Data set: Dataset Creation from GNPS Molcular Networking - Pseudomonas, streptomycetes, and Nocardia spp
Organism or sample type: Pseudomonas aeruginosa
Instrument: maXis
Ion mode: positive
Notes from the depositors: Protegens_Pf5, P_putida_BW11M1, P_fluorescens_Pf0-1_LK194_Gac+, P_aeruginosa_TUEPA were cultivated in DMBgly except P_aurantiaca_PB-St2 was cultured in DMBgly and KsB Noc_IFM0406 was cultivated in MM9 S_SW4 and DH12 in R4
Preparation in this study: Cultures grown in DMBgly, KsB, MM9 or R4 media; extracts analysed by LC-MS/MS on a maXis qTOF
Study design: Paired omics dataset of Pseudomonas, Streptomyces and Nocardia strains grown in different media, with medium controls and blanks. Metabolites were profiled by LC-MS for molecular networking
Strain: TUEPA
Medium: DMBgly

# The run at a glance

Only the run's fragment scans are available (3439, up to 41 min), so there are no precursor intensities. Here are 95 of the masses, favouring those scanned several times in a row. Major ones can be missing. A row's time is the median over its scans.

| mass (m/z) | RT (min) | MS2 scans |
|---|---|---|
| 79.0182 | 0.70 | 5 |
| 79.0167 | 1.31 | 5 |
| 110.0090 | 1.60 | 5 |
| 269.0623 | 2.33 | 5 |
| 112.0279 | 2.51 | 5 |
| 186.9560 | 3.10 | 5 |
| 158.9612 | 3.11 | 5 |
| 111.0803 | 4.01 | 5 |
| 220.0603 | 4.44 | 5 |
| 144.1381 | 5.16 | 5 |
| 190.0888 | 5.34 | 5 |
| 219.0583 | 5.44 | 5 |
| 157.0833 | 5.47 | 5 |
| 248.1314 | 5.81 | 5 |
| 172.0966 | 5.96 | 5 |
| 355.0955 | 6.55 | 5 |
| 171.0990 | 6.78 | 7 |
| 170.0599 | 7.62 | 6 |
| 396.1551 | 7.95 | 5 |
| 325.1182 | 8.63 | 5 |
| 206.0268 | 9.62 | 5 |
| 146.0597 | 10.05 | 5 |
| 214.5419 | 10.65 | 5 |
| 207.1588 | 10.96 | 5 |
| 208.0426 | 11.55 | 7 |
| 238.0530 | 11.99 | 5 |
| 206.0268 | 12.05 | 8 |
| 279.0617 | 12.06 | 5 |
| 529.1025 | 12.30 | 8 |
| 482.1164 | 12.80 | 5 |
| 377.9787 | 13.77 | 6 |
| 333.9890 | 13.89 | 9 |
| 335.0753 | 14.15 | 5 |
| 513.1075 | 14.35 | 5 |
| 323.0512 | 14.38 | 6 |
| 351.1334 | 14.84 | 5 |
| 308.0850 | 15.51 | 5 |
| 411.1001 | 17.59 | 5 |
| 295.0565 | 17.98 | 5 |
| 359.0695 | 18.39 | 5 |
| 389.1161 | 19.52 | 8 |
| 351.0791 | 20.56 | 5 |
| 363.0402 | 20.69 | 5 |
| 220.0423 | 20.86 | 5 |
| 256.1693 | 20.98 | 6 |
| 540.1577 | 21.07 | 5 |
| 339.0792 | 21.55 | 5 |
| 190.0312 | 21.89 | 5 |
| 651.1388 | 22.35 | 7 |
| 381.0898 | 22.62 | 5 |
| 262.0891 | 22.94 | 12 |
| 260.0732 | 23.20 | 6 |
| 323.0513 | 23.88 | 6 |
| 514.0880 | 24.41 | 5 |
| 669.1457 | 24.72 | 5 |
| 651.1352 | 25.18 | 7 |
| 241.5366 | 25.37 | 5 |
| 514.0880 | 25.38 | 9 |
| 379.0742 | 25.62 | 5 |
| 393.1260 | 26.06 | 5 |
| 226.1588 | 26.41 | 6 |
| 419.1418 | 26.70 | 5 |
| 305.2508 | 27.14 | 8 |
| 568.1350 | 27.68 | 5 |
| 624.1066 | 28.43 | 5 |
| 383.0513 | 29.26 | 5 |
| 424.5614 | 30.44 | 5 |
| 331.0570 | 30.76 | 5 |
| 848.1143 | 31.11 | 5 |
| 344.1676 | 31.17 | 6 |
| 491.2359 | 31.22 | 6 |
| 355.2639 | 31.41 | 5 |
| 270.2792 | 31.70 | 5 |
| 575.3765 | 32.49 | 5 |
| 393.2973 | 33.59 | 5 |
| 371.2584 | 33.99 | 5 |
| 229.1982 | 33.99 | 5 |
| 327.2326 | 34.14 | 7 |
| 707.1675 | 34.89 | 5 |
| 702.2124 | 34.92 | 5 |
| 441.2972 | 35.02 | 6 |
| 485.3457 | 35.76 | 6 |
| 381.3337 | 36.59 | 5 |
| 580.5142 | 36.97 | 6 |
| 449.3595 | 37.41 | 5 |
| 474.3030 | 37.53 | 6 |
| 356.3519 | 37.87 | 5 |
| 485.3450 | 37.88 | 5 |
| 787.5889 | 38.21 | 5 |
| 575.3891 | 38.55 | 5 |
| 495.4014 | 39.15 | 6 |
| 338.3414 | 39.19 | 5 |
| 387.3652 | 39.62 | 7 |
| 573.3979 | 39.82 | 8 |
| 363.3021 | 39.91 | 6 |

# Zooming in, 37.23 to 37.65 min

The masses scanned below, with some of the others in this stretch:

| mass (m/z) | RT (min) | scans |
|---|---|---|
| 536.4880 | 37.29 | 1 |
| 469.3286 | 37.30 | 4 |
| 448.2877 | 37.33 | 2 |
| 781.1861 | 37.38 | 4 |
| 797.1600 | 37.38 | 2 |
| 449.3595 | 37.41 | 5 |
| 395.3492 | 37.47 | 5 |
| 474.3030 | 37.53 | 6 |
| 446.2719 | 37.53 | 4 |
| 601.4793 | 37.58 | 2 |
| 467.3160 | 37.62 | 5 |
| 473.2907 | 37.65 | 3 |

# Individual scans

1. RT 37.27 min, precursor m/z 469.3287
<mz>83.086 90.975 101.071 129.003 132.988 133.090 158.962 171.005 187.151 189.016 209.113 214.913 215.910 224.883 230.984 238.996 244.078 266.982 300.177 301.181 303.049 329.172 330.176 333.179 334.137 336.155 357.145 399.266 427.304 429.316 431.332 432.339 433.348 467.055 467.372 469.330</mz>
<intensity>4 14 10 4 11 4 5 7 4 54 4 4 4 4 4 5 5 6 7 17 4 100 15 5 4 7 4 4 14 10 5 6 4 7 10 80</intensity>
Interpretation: Assigned ions: 329.172 C18H26NaO4+, 189.016 C8H6NaO4+. C28H46NaO4+; most likely C28H46O4 as [M+Na]+. No structure assigned.
Possible structures for C28H46O4 [M+Na]+ (probability): Didecyl phthalate, CCCCCCCCCCOC(=O)c1ccccc1C(=O)OCCCCCCCCCC: 25%; bis(2-propylheptyl) benzene-1,2-dicarboxylate, CCCCCC(CCC)COC(=O)c1ccccc1C(=O)OCC(CCC)CCCCC: 5%; not listed: 70%

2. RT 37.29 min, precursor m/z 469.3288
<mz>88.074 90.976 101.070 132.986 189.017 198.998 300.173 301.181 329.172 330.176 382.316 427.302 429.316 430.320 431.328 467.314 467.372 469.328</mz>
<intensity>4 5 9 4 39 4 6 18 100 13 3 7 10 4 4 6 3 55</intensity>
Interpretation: [M+Na]+ of C28H46O4; a weak lead is Didecyl phthalate, CCCCCCCCCCOC(=O)c1ccccc1C(=O)OCCCCCCCCCC or something close to it. Class: Benzene and substituted derivatives.
Possible structures for C28H46O4 [M+Na]+ (probability): Didecyl phthalate, CCCCCCCCCCOC(=O)c1ccccc1C(=O)OCCCCCCCCCC: 21%; bis(2-propylheptyl) benzene-1,2-dicarboxylate, CCCCCC(CCC)COC(=O)c1ccccc1C(=O)OCC(CCC)CCCCC: 5%; not listed: 74%

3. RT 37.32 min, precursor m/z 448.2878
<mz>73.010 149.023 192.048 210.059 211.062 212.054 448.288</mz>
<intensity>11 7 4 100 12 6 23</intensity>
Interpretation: Fragments: 210.059 C10H12NO2S+, 149.023 C8H5O3+, 73.010 C3H5S+. C26H42NO3S+; most likely C26H41NO3S as [M+H]+. No structure assigned.
Possible structures for C26H41NO3S [M+H]+ (probability): CCCCCCCCCCCCCCCC(=O)OCC1CSC(c2ccccc2O)=N1 (in silico): 14%; not listed: 86%

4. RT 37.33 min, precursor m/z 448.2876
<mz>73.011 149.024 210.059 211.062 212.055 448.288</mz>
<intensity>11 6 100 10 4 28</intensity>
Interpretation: Assigned ions: 210.059 C10H12NO2S+, 149.024 C8H5O3+, 73.011 C3H5S+. C26H42NO3S+; most likely C26H41NO3S as [M+H]+. No structure assigned.
Possible structures for C26H41NO3S [M+H]+ (probability): CCCCCCCCCCCCCCCC(=O)OCC1CSC(c2ccccc2O)=N1 (in silico): 14%; not listed: 86%

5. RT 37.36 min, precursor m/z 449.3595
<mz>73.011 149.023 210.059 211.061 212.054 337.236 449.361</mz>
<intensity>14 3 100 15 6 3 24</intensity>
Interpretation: Composition C26H50NaO4+; not identified further. This scan alone may not settle the call. Much of the strong signal is not assigned to this ion.

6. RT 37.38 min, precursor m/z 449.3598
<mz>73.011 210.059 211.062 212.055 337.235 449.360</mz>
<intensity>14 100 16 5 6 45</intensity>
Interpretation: Composition C26H50NaO4+; not identified further. This scan alone may not settle the call. Much of the strong signal is not assigned to this ion.

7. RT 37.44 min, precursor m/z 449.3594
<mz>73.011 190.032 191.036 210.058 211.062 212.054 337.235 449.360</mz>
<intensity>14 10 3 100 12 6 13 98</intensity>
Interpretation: Composition C26H50NaO4+; not identified further. This scan alone may not settle the call.

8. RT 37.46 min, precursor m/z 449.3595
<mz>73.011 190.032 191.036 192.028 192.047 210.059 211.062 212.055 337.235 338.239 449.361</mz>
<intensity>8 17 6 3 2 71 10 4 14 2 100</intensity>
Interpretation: Composition C26H50NaO4+; not identified further. This scan alone may not settle the call.

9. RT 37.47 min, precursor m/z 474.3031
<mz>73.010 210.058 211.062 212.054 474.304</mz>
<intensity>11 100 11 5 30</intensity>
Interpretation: Tentative composition C28H44NO3S+.

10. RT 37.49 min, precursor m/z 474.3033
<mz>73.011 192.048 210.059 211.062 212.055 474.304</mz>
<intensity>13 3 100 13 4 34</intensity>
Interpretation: Tentative composition C28H44NO3S+.

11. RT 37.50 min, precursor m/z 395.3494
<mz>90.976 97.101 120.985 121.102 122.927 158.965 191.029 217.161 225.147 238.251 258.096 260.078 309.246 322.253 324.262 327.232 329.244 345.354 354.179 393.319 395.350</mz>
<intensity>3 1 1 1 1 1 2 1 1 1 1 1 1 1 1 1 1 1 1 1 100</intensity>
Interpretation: Low-mass fragments fit 121.102 C9H13+, 97.101 C7H13+. No confident formula. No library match.

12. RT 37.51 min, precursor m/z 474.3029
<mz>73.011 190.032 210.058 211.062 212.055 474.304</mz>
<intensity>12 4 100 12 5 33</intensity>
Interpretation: Fragment formulas: 210.058 C10H12NO2S+, 73.011 C3H5S+. Tentative composition C28H44NO3S+.

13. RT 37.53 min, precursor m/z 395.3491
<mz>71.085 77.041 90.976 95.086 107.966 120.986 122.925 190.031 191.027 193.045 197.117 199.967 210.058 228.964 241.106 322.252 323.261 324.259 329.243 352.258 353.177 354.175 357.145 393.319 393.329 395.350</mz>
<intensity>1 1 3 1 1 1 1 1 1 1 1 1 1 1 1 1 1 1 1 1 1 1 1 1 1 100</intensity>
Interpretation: Low-mass fragments fit 95.086 C7H11+, 71.085 C5H11+. No confident formula. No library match.

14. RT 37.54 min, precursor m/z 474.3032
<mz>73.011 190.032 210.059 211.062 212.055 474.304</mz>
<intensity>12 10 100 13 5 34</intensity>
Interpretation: Tentative composition C28H44NO3S+.

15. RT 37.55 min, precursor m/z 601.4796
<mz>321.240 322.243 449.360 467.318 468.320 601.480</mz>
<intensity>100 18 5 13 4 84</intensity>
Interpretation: Assigned ions: 449.360 C26H50NaO4+, 321.240 C18H34NaO3+. C36H66NaO5+; most likely C36H66O5 as [M+Na]+. No structure assigned.
Possible structures for C36H66O5 [M+Na]+ (probability): CCCCCCC(O)CC=CCCCCCCCC(=O)OC(=O)CCCCCCCC=CCC(O)CCCCCC: 7%; 12-[(12R)-12-hydroxyoctadec-9-enoyl]oxyoctadec-2-enoic acid, CCCCCCC(O)CC=CCCCCCCCC(=O)OC(CCCCCC)CCCCCCCCC=CC(=O)O: 6%; not listed: 87%

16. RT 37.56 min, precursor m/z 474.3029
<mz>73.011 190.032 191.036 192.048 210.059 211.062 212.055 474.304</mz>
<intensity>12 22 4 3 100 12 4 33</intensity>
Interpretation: Tentative composition C28H44NO3S+.

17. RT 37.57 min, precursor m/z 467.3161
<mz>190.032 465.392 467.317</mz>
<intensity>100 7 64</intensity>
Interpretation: Tentative composition C30H43O4+. May be an in-source fragment. Much of the strong signal is not assigned to this ion.

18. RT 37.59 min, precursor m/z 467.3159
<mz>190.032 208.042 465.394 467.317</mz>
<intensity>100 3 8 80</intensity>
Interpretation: Tentative composition C30H43O4+. May be an in-source fragment. Much of the strong signal is not assigned to this ion.

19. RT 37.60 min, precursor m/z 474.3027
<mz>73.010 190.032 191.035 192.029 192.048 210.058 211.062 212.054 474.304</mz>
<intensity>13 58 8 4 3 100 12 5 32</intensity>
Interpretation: Fragment formulas: 210.058 C10H12NO2S+, 73.010 C3H5S+. Tentative composition C28H44NO3S+.

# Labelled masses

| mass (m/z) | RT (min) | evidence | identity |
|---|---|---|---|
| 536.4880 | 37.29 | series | likely a PEG-type polymer or detergent, one of a series with steps of C2H4O |
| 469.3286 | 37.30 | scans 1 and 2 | tentatively Didecyl phthalate or an isomer, C28H46O4 [M+Na]+, usually a lab contaminant |
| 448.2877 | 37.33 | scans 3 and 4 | probably C26H41NO3S [M+H]+ |
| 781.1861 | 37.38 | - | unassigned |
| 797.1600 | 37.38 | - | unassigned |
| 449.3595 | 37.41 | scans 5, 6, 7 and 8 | probably C26H50NaO4+ (the spectrum may be mixed) |
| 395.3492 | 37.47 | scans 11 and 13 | unassigned |
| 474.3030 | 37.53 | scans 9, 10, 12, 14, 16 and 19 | tentatively C28H44NO3S+ |
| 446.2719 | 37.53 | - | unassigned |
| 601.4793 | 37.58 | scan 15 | probably C36H66O5 [M+Na]+ |
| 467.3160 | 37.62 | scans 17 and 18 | tentatively C30H43O4+ (the spectrum may be mixed) |
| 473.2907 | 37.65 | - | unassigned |